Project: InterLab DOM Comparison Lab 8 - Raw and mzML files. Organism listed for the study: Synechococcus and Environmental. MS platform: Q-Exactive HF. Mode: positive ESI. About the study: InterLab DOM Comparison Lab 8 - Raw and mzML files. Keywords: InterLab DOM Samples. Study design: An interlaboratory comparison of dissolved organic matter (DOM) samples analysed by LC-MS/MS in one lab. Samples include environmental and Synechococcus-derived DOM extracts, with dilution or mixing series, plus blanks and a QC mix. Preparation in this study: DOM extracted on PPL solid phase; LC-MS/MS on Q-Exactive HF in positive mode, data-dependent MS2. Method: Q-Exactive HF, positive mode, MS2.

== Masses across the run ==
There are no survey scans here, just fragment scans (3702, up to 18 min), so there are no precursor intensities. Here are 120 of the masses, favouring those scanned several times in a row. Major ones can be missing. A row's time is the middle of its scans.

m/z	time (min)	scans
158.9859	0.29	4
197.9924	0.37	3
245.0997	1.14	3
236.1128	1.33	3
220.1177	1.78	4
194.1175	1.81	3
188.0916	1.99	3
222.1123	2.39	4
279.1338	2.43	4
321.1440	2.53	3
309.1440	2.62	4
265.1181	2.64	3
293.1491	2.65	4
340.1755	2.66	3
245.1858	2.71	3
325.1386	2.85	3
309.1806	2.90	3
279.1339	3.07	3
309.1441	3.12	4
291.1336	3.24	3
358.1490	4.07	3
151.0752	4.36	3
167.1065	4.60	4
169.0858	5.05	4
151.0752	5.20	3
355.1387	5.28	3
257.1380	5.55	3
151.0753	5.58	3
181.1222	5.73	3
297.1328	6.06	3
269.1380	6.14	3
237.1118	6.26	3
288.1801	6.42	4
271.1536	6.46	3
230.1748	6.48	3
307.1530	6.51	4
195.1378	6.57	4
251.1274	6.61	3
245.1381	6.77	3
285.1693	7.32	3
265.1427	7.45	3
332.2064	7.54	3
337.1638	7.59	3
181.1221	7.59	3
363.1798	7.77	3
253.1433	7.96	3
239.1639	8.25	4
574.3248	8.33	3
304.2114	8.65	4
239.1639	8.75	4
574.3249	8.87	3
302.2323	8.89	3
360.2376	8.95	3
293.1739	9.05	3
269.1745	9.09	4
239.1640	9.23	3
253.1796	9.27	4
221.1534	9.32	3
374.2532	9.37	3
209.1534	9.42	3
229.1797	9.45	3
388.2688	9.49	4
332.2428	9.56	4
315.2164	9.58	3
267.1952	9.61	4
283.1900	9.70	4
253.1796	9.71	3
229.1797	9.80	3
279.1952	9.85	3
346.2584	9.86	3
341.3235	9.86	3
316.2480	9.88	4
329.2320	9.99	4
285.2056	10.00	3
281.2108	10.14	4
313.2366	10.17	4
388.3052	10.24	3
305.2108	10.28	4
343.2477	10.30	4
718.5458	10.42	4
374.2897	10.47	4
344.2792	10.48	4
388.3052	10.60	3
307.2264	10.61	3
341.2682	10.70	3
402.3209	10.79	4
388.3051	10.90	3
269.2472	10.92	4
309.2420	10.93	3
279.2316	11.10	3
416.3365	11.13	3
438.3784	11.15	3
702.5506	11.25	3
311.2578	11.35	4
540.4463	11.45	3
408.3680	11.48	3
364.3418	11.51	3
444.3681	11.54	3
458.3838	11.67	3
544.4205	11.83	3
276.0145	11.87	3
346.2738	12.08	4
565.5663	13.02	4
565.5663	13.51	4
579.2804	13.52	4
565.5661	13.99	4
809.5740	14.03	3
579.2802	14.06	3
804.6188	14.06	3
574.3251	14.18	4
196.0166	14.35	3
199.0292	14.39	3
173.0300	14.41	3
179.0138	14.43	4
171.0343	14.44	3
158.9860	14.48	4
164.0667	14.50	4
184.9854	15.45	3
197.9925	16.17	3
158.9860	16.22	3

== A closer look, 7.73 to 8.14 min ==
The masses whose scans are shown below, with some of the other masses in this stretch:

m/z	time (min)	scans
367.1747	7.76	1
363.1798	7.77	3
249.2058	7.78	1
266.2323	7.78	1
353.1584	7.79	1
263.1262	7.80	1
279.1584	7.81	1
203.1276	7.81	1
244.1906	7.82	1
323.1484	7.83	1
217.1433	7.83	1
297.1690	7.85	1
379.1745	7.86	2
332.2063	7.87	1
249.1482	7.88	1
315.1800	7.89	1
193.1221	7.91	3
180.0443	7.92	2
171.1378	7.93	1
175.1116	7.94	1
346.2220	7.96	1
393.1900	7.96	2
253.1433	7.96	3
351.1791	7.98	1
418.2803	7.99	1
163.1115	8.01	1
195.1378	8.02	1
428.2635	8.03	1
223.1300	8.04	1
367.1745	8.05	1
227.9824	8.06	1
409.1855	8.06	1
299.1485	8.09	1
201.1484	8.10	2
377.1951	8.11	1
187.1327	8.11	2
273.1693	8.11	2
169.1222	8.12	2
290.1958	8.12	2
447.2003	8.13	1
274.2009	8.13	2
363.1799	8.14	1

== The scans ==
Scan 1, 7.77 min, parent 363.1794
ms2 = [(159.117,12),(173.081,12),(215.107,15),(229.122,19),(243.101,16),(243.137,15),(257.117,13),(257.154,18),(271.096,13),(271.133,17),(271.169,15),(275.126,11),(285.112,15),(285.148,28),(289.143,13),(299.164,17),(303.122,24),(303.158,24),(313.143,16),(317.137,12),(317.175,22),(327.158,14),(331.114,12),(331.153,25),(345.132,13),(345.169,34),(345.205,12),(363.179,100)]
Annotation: Ion C20H27O6+, likely [M+H]+ of C20H26O6; structure open. Confidence 0.88.
Annotated peaks:
  159.117 C12H15+
  173.081 C8H13O4+
  215.107 C14H15O2+
  229.122 C15H17O2+
  243.101 C15H15O3+
  243.137 C16H19O2+
  257.117 C16H17O3+
  257.154 C17H21O2+
  271.133 C17H19O3+ loss of C3H8O3
  271.169 C18H23O2+ loss of C2H4O4
  285.112 C17H17O4+
  289.143 C17H21O4+ loss of C3H6O2
  313.143 C19H21O4+
  317.175 C19H25O4+ loss of CH2O2
  345.169 C20H25O5+ loss of H2O
  363.179 precursor

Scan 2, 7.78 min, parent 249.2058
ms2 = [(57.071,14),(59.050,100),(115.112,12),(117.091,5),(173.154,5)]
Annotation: Composition C13H29O4+; not identified further. Confidence 1.00.
Annotated peaks:
  57.071 C4H9+
  59.050 C3H7O+
  115.112 C7H15O+
  117.091 C6H13O2+
  173.154 C10H21O2+ loss of C3H8O2

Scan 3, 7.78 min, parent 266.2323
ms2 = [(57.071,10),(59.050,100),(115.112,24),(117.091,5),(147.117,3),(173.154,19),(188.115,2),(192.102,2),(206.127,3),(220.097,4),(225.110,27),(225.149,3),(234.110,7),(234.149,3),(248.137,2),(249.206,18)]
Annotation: Tentatively 3-[3-(3-butoxypropoxy)propoxy]propan-1-ol, CCCCOCCCOCCCOCCCO or a related isomer (C13H28O4, [M+NH4]+). Confidence 0.57.
Annotated peaks:
  57.071 C4H9+
  59.050 C3H7O+
  115.112 C7H15O+
  117.091 C6H13O2+
  173.154 C10H21O2+
  249.206 C13H29O4+ loss of NH3
Structure candidates for C13H28O4 [M+NH4]+, most likely first:
  3-[3-(3-butoxypropoxy)propoxy]propan-1-ol, CCCCOCCCOCCCOCCCO 19%
  Tri(propylene glycol) butyl ether, CCCCOCC(C)OCC(C)OCC(C)O 6%
  not listed 75%

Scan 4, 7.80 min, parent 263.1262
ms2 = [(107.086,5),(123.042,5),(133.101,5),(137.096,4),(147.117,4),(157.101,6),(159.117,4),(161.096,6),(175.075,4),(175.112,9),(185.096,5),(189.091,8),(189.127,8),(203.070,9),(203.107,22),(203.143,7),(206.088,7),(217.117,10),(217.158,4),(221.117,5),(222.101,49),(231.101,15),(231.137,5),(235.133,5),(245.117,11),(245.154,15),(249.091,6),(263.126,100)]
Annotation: Losses from the precursor: H2O to 245.117, CH4O to 231.101, C2H4O2 to 203.107, C2H2O3 to 189.127. By mass alone: 161.096 C11H13O+, 159.117 C12H15+, 157.101 C12H13+, 147.117 C11H15+, 137.096 C9H13O+, 133.101 C10H13+, 107.086 C8H11+.

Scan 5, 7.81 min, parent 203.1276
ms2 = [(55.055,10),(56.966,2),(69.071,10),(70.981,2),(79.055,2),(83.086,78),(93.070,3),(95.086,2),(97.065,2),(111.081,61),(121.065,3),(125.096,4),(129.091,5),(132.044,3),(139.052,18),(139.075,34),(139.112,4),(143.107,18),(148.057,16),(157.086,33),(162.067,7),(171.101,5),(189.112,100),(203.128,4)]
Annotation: Ion C10H19O4+, likely [M+H]+ of C10H18O4; structure open. Confidence 0.97.
Annotated peaks:
  55.055 C4H7+
  69.071 C5H9+
  83.086 C6H11+
  111.081 C7H11O+ loss of C3H8O3
  125.096 C8H13O+ loss of C2H6O3
  129.091 C7H13O2+ loss of C3H6O2
  139.075 C8H11O2+
  139.112 C9H15O+ loss of CH2O2 + H2O
  143.107 C8H15O2+ loss of C2H4O2
  157.086 C8H13O3+ loss of C2H6O
  171.101 C9H15O3+ loss of CH4O
  189.112 C9H17O4+ loss of CH2
  203.128 precursor
Structure candidates for C10H18O4 [M+H]+, most likely first:
  8-ethoxy-8-oxooctanoic acid, CCOC(=O)CCCCCCC(=O)O 18%
  Dimethyl suberate, COC(=O)CCCCCCC(=O)OC 13%
  Sebacic acid, O=C(O)CCCCCCCCC(=O)O 9%
  COC(=O)CCCCCCCC(=O)O 8%
  not listed 52%

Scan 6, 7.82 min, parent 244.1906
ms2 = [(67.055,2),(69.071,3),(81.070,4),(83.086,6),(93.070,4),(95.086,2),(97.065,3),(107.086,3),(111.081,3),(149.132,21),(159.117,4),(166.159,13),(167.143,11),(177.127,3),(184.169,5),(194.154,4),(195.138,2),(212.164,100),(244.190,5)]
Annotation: Ion C13H26NO3+, likely [M+H]+ of C13H25NO3; structure open. Confidence 1.00.
Annotated peaks:
  83.086 C6H11+
  149.132 C11H17+
  159.117 C12H15+
  166.159 C11H20N+ loss of C2H6O3
  167.143 C11H19O+ loss of C2H7NO2
  184.169 C11H22NO+ loss of C2H4O2
  212.164 C12H22NO2+ loss of CH4O
  244.190 precursor

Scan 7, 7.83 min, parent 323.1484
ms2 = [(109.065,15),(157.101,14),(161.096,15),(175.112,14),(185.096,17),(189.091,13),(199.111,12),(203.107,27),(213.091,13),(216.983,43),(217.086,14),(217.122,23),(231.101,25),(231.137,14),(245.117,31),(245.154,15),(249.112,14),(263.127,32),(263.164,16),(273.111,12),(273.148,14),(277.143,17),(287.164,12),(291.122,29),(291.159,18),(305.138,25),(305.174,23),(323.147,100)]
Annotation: Losses from the precursor: H2O to 305.138, CH4O to 291.122, CH2O2 to 277.143, C2H4O2 to 263.127. By mass alone: 161.096 C11H13O+, 109.065 C7H9O+.

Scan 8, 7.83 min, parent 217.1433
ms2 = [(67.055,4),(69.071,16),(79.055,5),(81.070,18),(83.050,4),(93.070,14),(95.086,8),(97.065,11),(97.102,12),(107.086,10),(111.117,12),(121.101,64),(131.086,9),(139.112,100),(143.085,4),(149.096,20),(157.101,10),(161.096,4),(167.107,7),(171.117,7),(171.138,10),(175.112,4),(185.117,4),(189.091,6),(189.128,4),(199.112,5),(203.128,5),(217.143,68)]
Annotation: Tentative: 10-Methoxy-10-oxodecanoic acid (C11H20O4, [M+H]+), COC(=O)CCCCCCCCC(=O)O, or a close isomer.
Annotated peaks:
  67.055 C5H7+
  69.071 C5H9+
  79.055 C6H7+
  81.070 C6H9+
  83.050 C5H7O+
  93.070 C7H9+
  95.086 C7H11+
  97.065 C6H9O+
  97.102 C7H13+
  107.086 C8H11+
  111.117 C8H15+
  121.101 C9H13+
  131.086 C10H11+
  139.112 C9H15O+ loss of C2H6O3
  149.096 C10H13O+
  167.107 C10H15O2+
  171.138 C10H19O2+ loss of CH2O2
  185.117 C10H17O3+ loss of CH4O
  203.128 C10H19O4+ loss of CH2
  217.143 precursor

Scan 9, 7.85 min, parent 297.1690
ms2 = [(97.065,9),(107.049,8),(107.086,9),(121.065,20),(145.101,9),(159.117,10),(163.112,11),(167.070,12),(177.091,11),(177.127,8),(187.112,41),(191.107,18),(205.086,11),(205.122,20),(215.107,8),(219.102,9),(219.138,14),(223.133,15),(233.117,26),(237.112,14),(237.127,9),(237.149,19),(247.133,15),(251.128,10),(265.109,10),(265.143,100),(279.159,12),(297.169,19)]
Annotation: Ion C16H25O5+, likely [M+H]+ of C16H24O5; structure open. Confidence 0.83.
Annotated peaks:
  97.065 C6H9O+
  107.049 C7H7O+
  107.086 C8H11+
  121.065 C8H9O+
  145.101 C11H13+
  159.117 C12H15+
  163.112 C11H15O+
  167.070 C9H11O3+
  177.091 C11H13O2+
  177.127 C12H17O+
  187.112 C13H15O+
  191.107 C12H15O2+
  205.122 C13H17O2+ loss of C3H8O3
  215.107 C14H15O2+
  219.102 C13H15O3+
  219.138 C14H19O2+ loss of C2H6O3
  223.133 C13H19O3+ loss of C3H6O2
  233.117 C14H17O3+
  237.112 C13H17O4+ loss of C3H8O
  237.149 C14H21O3+ loss of C2H4O2
  247.133 C15H19O3+
  251.128 C14H19O4+ loss of C2H6O
  265.143 C15H21O4+ loss of CH4O
  279.159 C16H23O4+ loss of H2O
  297.169 precursor

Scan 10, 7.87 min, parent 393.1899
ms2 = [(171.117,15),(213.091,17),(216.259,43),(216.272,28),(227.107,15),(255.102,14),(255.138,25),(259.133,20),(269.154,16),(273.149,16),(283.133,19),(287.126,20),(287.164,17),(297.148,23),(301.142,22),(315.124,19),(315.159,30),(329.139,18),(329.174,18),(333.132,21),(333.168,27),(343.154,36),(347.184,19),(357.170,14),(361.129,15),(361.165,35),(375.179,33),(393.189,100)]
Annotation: Ion C21H29O7+, likely [M+H]+ of C21H28O7; structure open. Confidence 0.75.
Annotated peaks:
  171.117 C13H15+
  213.091 C14H13O2+
  227.107 C15H15O2+
  255.138 C17H19O2+
  259.133 C16H19O3+
  269.154 C18H21O2+
  273.149 C17H21O3+
  283.133 C18H19O3+
  315.124 C18H19O5+
  315.159 C19H23O4+ loss of C2H6O3
  329.139 C19H21O5+
  343.154 C20H23O5+
  357.170 C21H25O5+ loss of 2 H2O
  361.165 C20H25O6+ loss of CH4O
  393.189 precursor

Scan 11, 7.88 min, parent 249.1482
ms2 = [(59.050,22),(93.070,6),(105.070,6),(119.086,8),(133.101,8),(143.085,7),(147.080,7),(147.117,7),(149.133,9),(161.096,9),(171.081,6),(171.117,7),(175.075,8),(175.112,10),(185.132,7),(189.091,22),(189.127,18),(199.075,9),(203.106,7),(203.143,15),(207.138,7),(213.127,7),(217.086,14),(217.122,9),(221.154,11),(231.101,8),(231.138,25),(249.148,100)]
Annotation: Ion C15H21O3+, likely [M+H]+ of C15H20O3; structure open. Confidence 0.88.
Annotated peaks:
  59.050 C3H7O+
  93.070 C7H9+
  105.070 C8H9+
  119.086 C9H11+
  133.101 C10H13+
  143.085 C11H11+
  147.080 C10H11O+
  147.117 C11H15+
  149.133 C11H17+
  161.096 C11H13O+ loss of C4H8O2
  171.081 C12H11O+
  171.117 C13H15+ loss of C2H6O3
  175.075 C11H11O2+ loss of C4H10O
  175.112 C12H15O+ loss of C3H6O2
  185.132 C14H17+ loss of CH2O2 + H2O
  189.091 C12H13O2+ loss of C3H8O
  189.127 C13H17O+ loss of C2H4O2
  203.106 C13H15O2+ loss of C2H6O
  203.143 C14H19O+ loss of CH2O2
  207.138 C13H19O2+ loss of C2H2O
  213.127 C15H17O+ loss of 2 H2O
  217.122 C14H17O2+ loss of CH4O
  221.154 C14H21O2+ loss of CO
  231.138 C15H19O2+ loss of H2O
  249.148 precursor

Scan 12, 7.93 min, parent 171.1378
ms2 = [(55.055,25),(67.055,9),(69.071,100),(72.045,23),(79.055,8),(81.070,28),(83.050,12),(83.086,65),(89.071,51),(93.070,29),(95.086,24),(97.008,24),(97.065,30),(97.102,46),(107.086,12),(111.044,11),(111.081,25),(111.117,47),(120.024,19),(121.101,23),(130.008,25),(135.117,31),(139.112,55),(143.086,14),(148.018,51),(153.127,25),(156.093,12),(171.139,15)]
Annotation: Ion C10H19O2+, likely [M+H]+ of C10H18O2; structure open. Confidence 0.89.
Annotated peaks:
  55.055 C4H7+
  67.055 C5H7+
  69.071 C5H9+
  79.055 C6H7+
  81.070 C6H9+ loss of C4H10O2
  83.050 C5H7O+ loss of C5H12O
  83.086 C6H11+ loss of C4H8O2
  93.070 C7H9+
  95.086 C7H11+ loss of C3H8O2
  97.065 C6H9O+ loss of C4H10O
  97.102 C7H13+ loss of C3H6O2
  107.086 C8H11+
  111.081 C7H11O+ loss of C3H8O
  111.117 C8H15+ loss of C2H4O2
  121.101 C9H13+
  135.117 C10H15+ loss of 2 H2O
  139.112 C9H15O+ loss of CH4O
  153.127 C10H17O+ loss of H2O
  171.139 precursor

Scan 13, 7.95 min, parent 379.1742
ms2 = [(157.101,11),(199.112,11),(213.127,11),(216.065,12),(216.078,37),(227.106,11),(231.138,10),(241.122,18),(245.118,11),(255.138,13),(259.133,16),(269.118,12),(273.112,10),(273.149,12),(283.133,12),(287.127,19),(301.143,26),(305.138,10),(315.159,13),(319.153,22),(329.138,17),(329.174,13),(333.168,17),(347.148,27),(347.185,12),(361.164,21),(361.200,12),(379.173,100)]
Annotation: Losses from the precursor: H2O to 361.164, C2H4O2 to 319.153, CH2O2 + H2O to 315.159, C6H12O6 to 199.112. By mass alone: 157.101 C12H13+.

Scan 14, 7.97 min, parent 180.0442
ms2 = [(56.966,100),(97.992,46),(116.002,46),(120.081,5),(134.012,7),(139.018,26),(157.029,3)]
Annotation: Likely calcium adduct ion: CaC6H10N3O+. Confidence 0.90.

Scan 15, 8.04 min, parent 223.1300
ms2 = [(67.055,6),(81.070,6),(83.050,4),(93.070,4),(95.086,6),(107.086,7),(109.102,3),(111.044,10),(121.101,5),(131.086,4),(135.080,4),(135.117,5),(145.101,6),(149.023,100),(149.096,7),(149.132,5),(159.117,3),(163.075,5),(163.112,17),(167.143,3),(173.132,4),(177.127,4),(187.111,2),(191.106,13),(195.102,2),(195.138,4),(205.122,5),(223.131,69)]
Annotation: Composition C11H20NaO3+; not identified further. This ion alone may not settle the call. Much of the strong signal is not assigned to this ion.

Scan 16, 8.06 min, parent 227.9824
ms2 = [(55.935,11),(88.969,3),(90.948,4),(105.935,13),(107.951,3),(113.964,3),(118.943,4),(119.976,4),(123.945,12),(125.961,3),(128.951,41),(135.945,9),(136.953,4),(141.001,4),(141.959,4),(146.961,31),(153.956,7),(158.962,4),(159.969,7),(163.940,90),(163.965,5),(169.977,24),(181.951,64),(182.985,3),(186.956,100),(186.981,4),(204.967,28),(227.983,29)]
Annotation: Reads as inorganic or metal-containing ion. Confidence 0.80.

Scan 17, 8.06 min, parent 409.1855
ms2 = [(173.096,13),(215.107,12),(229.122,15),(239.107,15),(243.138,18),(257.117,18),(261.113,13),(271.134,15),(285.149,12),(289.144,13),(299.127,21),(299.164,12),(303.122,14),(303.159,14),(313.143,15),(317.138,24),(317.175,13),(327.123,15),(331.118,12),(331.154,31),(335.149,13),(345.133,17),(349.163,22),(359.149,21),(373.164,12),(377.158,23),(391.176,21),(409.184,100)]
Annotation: Ion C21H29O8+, likely [M+H]+ of C21H28O8; structure open. Confidence 0.91.
Annotated peaks:
  173.096 C12H13O+
  215.107 C14H15O2+
  229.122 C15H17O2+
  243.138 C16H19O2+
  261.113 C15H17O4+
  271.134 C17H19O3+
  285.149 C18H21O3+
  289.144 C17H21O4+
  299.127 C18H19O4+
  299.164 C19H23O3+
  303.159 C18H23O4+
  313.143 C19H21O4+
  317.138 C18H21O5+ loss of C3H8O3
  317.175 C19H25O4+ loss of C2H4O4
  327.123 C19H19O5+
  331.118 C18H19O6+
  335.149 C18H23O6+ loss of C3H6O2
  345.133 C19H21O6+
  359.149 C20H23O6+
  391.176 C21H27O7+ loss of H2O
  409.184 precursor

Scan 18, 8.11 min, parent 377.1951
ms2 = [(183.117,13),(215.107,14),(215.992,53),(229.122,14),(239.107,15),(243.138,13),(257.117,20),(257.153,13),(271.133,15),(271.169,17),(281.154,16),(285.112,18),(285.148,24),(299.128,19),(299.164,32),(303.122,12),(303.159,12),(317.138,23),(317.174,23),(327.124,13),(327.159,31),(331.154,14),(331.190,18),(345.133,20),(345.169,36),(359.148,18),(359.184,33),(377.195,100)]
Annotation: Ion C21H29O6+, likely [M+H]+ of C21H28O6; structure open. Confidence 0.88.
Annotated peaks:
  183.117 C14H15+
  215.107 C14H15O2+
  229.122 C15H17O2+
  243.138 C16H19O2+
  257.117 C16H17O3+
  271.133 C17H19O3+
  271.169 C18H23O2+
  281.154 C19H21O2+
  285.148 C18H21O3+ loss of C3H8O3
  299.128 C18H19O4+
  299.164 C19H23O3+ loss of C2H6O3
  303.122 C17H19O5+ loss of C4H10O
  303.159 C18H23O4+ loss of C3H6O2
  327.159 C20H23O4+
  331.154 C19H23O5+ loss of C2H6O
  377.195 precursor

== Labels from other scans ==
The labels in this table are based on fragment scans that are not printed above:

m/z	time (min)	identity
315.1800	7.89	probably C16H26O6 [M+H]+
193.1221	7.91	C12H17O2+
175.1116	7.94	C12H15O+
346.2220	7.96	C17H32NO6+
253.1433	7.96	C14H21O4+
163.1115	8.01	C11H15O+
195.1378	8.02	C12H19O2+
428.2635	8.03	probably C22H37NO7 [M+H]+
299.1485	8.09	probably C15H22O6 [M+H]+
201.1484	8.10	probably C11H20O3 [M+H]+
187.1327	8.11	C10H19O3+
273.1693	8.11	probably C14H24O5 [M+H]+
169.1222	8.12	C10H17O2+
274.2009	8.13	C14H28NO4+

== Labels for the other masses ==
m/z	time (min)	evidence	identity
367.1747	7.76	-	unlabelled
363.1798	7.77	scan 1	probably C20H26O6 [M+H]+
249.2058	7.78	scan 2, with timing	probably [M+H]+ of the molecule that gives 266.2323 (tentatively 3-[3-(3-butoxypropoxy)propoxy]propan-1-ol or an isomer), usually a lab contaminant
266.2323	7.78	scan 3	tentatively 3-[3-(3-butoxypropoxy)propoxy]propan-1-ol or an isomer, C13H28O4 [M+NH4]+, usually a lab contaminant
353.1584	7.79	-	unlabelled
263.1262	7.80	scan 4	unlabelled
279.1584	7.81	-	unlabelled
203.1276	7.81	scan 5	probably C10H18O4 [M+H]+
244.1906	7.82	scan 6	probably C13H25NO3 [M+H]+
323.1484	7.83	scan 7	unlabelled
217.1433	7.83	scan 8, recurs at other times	tentatively 10-Methoxy-10-oxodecanoic acid or an isomer, C11H20O4 [M+H]+, usually a lab contaminant (perhaps background, or a peak's tail)
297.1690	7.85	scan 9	probably C16H24O5 [M+H]+
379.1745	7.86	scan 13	unlabelled
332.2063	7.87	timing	probably [M+NH4]+ of the molecule that gives 315.1800 (C16H26O6)
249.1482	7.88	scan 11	probably C15H20O3 [M+H]+
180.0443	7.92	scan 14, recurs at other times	probably a calcium adduct ion (perhaps background, or a peak's tail)
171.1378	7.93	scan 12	probably C10H18O2 [M+H]+
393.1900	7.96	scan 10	probably C21H28O7 [M+H]+
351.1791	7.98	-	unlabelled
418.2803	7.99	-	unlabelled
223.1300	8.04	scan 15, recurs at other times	probably C11H20NaO3+ (the spectrum may be mixed) (perhaps background, or a peak's tail)
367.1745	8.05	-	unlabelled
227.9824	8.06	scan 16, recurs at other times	probably an inorganic or metal-containing ion (perhaps background, or a peak's tail)
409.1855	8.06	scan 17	probably C21H28O8 [M+H]+
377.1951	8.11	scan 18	probably C21H28O6 [M+H]+
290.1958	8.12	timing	probably [M+NH4]+ of the molecule that gives 273.1693 (C14H24O5)
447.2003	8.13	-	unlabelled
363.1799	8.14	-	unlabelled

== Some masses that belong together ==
- At 7.78 min, 2 masses probably come from one molecule, tentatively 3-[3-(3-butoxypropoxy)propoxy]propan-1-ol or an isomer (C13H28O4), usually a lab contaminant: 266.2323 [M+NH4]+ and 249.2058 [M+H]+.
- At 7.89 min, 2 masses probably come from one molecule, C16H26O6: 315.1800 [M+H]+ and 332.2063 [M+NH4]+.
- At 8.11 min, 2 masses probably come from one molecule, C14H24O5: 273.1693 [M+H]+ and 290.1958 [M+NH4]+.